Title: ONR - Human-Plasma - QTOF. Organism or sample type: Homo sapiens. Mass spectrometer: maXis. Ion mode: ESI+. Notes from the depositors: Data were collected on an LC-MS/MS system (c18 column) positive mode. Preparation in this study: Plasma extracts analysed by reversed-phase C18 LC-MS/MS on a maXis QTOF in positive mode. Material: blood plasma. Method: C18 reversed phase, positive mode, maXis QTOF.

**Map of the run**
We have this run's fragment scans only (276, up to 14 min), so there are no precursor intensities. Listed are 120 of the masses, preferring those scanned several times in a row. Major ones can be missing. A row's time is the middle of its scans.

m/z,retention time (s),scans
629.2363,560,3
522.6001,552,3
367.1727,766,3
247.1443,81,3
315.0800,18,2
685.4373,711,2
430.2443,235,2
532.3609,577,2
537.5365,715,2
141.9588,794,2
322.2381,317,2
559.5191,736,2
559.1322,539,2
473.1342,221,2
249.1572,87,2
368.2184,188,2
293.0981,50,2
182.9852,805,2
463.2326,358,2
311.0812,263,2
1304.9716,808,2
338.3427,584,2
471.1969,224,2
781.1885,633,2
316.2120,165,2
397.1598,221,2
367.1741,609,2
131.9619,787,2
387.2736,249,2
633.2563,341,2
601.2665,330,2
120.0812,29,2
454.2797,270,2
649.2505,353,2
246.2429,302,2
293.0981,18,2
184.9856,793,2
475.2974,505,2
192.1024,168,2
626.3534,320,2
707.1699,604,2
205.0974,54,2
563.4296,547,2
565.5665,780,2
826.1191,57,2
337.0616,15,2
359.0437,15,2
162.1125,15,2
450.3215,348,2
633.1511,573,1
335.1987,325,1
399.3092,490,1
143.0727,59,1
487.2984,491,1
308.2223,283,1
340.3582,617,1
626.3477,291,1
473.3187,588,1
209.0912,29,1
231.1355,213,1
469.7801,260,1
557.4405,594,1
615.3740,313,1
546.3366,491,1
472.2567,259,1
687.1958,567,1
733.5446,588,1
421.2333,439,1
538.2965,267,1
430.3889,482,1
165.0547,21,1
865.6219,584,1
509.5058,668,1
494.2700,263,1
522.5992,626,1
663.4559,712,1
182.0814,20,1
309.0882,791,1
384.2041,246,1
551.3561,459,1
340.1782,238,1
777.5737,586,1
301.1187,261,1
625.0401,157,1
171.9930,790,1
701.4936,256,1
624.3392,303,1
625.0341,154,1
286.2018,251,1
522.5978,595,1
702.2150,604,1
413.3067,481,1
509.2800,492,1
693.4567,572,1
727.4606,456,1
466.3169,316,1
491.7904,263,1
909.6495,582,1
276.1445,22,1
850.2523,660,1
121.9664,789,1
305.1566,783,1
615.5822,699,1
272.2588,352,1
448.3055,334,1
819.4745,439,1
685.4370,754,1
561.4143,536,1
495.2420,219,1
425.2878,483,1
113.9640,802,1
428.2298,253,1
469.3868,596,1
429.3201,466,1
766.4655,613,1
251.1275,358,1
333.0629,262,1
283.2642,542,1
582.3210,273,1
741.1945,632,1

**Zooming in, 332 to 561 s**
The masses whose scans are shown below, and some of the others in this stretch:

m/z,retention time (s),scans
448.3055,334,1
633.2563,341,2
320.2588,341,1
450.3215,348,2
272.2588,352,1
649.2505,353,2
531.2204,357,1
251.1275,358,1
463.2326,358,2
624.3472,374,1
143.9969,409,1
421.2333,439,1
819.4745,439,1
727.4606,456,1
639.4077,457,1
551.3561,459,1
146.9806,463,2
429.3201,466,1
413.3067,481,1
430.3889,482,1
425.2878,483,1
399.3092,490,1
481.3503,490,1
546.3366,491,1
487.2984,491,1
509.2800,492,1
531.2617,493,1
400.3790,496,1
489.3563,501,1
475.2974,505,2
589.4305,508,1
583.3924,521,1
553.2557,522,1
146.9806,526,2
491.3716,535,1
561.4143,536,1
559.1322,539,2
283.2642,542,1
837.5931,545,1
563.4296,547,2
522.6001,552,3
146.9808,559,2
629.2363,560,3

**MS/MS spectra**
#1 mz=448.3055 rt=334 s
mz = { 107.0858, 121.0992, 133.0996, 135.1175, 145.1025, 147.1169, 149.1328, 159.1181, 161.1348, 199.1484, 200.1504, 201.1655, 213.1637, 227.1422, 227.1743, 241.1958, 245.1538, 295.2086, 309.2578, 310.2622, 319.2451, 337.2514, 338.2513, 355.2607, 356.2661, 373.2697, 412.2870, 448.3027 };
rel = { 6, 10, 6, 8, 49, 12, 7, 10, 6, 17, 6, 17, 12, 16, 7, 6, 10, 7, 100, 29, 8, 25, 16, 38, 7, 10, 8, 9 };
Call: Tentative composition C26H42NO5+. The call may need more than this one scan.

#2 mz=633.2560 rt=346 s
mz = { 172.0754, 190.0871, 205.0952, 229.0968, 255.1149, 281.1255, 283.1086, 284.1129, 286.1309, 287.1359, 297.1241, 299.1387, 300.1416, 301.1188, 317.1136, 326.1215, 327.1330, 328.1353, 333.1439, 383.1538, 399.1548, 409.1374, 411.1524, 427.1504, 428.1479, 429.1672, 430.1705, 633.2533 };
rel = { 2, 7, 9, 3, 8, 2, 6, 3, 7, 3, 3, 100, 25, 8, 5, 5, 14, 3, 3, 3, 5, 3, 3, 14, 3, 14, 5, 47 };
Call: Tentative composition C33H37N4O9+.
Peak assignments: 190.0871: C11H12NO2+; 283.1086: C16H15N2O3+; 299.1387: C17H19N2O3+; 301.1188: C16H17N2O4+; 317.1136: C16H17N2O5+; 327.1330: C15H21NO7+•; 399.1548: C21H23N2O6+; 427.1504: C22H23N2O7+; 429.1672: C22H25N2O7+; 633.2533: C33H37N4O9+ precursor

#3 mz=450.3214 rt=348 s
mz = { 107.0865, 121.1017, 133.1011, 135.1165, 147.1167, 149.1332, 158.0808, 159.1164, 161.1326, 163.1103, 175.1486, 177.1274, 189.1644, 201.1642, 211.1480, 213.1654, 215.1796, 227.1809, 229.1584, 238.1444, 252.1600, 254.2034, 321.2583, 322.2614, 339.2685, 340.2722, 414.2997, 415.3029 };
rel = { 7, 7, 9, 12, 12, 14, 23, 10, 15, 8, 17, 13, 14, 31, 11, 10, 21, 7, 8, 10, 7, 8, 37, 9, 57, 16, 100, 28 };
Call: Likely Glycoursodeoxycholic acid, CC(CCC(=O)NCC(=O)O)C1CCC2C3C(O)CC4CC(O)CCC4(C)C3CCC12C (C26H43NO5, [M+H]+). Class: Steroids and steroid derivatives.
Ranked candidates for C26H43NO5 [M+H]+: 0.84 Glycoursodeoxycholic acid, CC(CCC(=O)NCC(=O)O)C1CCC2C3C(O)CC4CC(O)CCC4(C)C3CCC12C; 0.03 glycodeoxycholic acid, CC(CCC(=O)NCC(=O)O)C1CCC2C3CCC4CC(O)CCC4(C)C3CC(O)C12C; 0.13 not listed
Peak assignments: 107.0865: C8H11+; 121.1017: C9H13+; 133.1011: C10H13+; 135.1165: C10H15+; 147.1167: C11H15+; 149.1332: C11H17+; 158.0808: C7H12NO3+; 159.1164: C12H15+; 161.1326: C12H17+; 175.1486: C13H19+; 177.1274: C12H17O+; 189.1644: C14H21+; 201.1642: C15H21+; 211.1480: C16H19+; 215.1796: C16H23+; 229.1584: C16H21O+; 238.1444: C13H20NO3+; 252.1600: C14H22NO3+; 321.2583: C24H33+; 339.2685: C24H35O+; 414.2997: C26H40NO3+ loss of 2 H2O

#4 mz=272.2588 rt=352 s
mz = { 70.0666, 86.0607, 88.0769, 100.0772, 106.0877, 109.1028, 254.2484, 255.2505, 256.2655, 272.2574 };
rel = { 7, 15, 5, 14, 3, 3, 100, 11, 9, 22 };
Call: C16H34NO2+; most likely C16H33NO2 as [M+H]+. No structure assigned. This scan alone may not settle the call.
Ranked candidates for C16H33NO2 [M+H]+: 0.40 2-(Dodecyldimethylammonio)acetate, CCCCCCCCCCCC[N+](C)(C)CC(=O)[O-]; 0.05 4-dodecyl-4-oxidomorpholin-4-ium, CCCCCCCCCCCC[N+]1([O-])CCOCC1; 0.55 not listed
Peak assignments: 86.0607: C4H8NO+; 254.2484: C16H32NO+ loss of H2O; 272.2574: C16H34NO2+ precursor

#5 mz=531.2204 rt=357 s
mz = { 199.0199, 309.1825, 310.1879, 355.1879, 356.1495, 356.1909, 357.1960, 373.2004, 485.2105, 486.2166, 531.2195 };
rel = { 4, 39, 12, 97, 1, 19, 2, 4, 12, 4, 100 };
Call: C26H36NaO10+; most likely C26H36O10 as [M+Na]+. No structure assigned.
Peak assignments: 309.1825: C19H26NaO2+; 355.1879: C20H28NaO4+; 531.2195: C26H36NaO10+ precursor

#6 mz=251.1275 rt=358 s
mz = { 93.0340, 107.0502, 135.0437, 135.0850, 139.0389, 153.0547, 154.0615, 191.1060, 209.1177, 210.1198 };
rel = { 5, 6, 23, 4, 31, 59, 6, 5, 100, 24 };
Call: C14H19O4+; most likely C14H18O4 as [M+H]+. No structure assigned.
Peak assignments: 93.0340: C6H5O+; 107.0502: C7H7O+; 135.0437: C8H7O2+; 139.0389: C7H7O3+; 153.0547: C8H9O3+ loss of C6H10O; 191.1060: C12H15O2+ loss of C2H4O2; 209.1177: C12H17O3+ loss of C2H2O

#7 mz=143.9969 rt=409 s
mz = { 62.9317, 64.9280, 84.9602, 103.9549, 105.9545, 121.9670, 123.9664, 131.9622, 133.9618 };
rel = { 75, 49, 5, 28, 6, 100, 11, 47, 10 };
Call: Likely inorganic or metal-containing ion.

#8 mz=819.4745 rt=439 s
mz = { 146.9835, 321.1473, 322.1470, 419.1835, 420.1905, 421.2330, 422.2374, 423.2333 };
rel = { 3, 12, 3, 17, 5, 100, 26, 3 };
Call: Tentative composition C36H78NaO14P2+.
Peak assignments: 421.2330: C18H39NaO7P+

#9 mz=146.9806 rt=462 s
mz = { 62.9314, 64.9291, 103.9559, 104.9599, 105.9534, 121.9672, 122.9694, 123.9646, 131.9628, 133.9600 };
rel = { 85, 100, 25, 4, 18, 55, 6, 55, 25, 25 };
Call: Likely inorganic or metal-containing ion.

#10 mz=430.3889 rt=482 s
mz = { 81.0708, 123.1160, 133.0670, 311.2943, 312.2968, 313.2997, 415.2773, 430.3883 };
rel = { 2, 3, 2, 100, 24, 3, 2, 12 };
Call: [M]+ of C25H52NO4; a weak lead is bis(2-hydroxyethyl)-methyl-(2-octadecanoyloxyethyl)azanium, CCCCCCCCCCCCCCCCCC(=O)OCC[N+](C)(CCO)CCO or something close to it.
Peak assignments: 311.2943: C20H39O2+; 430.3883: C25H52NO4+ precursor

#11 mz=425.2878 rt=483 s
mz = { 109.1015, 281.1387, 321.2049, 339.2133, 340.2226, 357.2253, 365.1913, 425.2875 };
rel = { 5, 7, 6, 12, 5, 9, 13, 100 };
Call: C22H42NaO6+; most likely C22H42O6 as [M+Na]+. No structure assigned.

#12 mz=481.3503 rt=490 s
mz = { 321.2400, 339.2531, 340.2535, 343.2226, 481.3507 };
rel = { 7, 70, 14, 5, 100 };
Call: Tentative composition C26H50NaO6+. Class: Fatty Acyls.
Peak assignments: 321.2400: C18H34NaO3+; 339.2531: C20H35O4+; 481.3507: C26H50NaO6+ precursor

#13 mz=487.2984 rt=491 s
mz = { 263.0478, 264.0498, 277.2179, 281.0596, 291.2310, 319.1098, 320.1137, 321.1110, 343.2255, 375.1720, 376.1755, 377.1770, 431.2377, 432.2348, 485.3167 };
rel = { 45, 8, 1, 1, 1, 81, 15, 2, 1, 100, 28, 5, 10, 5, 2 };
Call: Tentatively CC(C)(C)c1cc2c(c(C(C)(C)C)c1)OP(=O)(O)Oc1c(cc(C(C)(C)C)cc1C(C)(C)C)C2 (C29H43O4P, [M+H]+). Class: Organic phosphoric acids and derivatives.
Ranked candidates for C29H43O4P [M+H]+: 0.58 CC(C)(C)c1cc2c(c(C(C)(C)C)c1)OP(=O)(O)Oc1c(cc(C(C)(C)C)cc1C(C)(C)C)C2; 0.42 not listed
Peak assignments: 263.0478: C13H12O4P+; 319.1098: C17H20O4P+; 375.1720: C21H28O4P+

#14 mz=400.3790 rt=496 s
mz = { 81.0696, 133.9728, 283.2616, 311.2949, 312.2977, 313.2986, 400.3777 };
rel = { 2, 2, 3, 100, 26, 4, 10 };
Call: Tentative composition C24H50NO3+.
Ranked candidates for C24H50NO3 [M]+: 0.45 2-hydroxyethyl-dimethyl-(2-octadecanoyloxyethyl)azanium, CCCCCCCCCCCCCCCCCC(=O)OCC[N+](C)(C)CCO; 0.55 not listed
Peak assignments: 311.2949: C20H39O2+ loss of C4H11NO; 400.3777: C24H50NO3+ precursor

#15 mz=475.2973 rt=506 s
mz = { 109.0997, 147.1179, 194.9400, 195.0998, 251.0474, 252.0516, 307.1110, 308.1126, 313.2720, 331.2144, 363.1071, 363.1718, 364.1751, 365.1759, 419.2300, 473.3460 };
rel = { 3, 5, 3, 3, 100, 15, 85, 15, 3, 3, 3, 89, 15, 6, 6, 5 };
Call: C28H44O4P+; most likely C28H43O4P as [M+H]+. No structure assigned. Class: Organic phosphoric acids and derivatives.
Peak assignments: 147.1179: C11H15+; 251.0474: C12H12O4P+; 307.1110: C16H20O4P+; 363.1718: C20H28O4P+

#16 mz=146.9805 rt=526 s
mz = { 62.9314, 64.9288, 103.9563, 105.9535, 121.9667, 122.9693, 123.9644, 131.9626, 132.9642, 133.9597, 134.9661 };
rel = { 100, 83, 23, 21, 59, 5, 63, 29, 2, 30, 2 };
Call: Likely inorganic or metal-containing ion.

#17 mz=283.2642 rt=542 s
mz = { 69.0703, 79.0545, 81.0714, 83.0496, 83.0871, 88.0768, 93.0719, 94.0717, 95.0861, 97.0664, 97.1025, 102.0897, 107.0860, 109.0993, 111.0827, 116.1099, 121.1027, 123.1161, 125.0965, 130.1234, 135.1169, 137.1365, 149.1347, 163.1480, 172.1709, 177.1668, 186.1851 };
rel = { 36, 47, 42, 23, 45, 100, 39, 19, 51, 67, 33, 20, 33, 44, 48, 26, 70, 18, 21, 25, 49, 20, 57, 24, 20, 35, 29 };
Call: Composition C18H35O2+; not identified further. This scan alone may not settle the call. Some main peaks are unassigned, so the spectrum may be mixed.

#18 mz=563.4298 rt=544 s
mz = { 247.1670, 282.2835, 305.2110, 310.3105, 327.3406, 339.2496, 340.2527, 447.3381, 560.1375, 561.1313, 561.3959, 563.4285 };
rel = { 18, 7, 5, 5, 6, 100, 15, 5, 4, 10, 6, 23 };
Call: Tentative composition C32H60NaO6+. This scan alone may not settle the call.

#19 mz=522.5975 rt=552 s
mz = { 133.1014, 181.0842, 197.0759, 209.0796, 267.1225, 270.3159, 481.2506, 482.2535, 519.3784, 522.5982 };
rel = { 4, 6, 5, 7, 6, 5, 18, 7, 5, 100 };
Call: Tentative composition C36H76N+.

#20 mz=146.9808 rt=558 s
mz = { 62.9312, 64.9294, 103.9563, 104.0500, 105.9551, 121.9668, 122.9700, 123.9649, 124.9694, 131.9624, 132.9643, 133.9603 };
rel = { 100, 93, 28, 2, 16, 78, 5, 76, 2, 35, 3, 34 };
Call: Likely inorganic or metal-containing ion.

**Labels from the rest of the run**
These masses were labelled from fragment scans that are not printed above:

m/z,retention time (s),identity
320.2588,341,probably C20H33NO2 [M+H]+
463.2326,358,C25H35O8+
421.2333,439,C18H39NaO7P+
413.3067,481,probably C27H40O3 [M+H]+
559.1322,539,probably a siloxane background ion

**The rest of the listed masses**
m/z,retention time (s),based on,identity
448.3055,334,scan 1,tentatively C26H42NO5+
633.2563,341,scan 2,tentatively C33H37N4O9+
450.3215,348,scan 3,"likely Glycoursodeoxycholic acid, C26H43NO5 [M+H]+"
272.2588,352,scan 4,probably C16H33NO2 [M+H]+
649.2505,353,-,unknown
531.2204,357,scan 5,probably C26H36O10 [M+Na]+
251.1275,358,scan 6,probably C14H18O4 [M+H]+
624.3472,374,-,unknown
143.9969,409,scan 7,probably an inorganic or metal-containing ion
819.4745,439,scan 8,tentatively C36H78NaO14P2+
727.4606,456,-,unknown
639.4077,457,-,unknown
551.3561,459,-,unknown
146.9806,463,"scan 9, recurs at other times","probably an inorganic or metal-containing ion (perhaps background, or a peak's tail)"
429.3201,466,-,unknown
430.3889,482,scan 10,"tentatively bis(2-hydroxyethyl)-methyl-(2-octadecanoyloxyethyl)azanium or an isomer, C25H52NO4 [M]+, usually a lab contaminant"
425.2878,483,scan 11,probably C22H42O6 [M+Na]+
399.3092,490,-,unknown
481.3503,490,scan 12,tentatively C26H50NaO6+
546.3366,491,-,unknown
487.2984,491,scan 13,"tentatively CC(C)(C)c1cc2c(c(C(C)(C)C)c1)OP(=O)(O)Oc1c(cc(C(C)(C)C)cc1C(C)(C)C)C2, C29H43O4P [M+H]+, usually a lab contaminant"
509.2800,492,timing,"probably [M+Na]+ of the molecule that gives 487.2984 (C29H43O4P), usually a lab contaminant"
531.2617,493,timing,"probably [M+2Na-H]+ of the molecule that gives 487.2984 (C29H43O4P), usually a lab contaminant"
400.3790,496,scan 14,tentatively C24H50NO3+
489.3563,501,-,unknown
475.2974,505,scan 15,probably C28H43O4P [M+H]+
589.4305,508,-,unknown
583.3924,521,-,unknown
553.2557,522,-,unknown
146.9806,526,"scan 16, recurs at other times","probably an inorganic or metal-containing ion (perhaps background, or a peak's tail)"
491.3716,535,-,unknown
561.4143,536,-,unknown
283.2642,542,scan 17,probably C18H35O2+ (the spectrum may be mixed)
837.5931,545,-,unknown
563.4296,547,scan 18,tentatively C32H60NaO6+
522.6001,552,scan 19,tentatively C36H76N+
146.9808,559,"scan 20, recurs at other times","probably an inorganic or metal-containing ion (perhaps background, or a peak's tail)"
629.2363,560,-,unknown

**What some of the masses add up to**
- At 491 s, 3 masses probably come from one molecule, tentatively CC(C)(C)c1cc2c(c(C(C)(C)C)c1)OP(=O)(O)Oc1c(cc(C(C)(C)C)cc1C(C)(C)C)C2 (C29H43O4P), usually a lab contaminant: 487.2984 [M+H]+, 509.2800 [M+Na]+ and 531.2617 [M+2Na-H]+.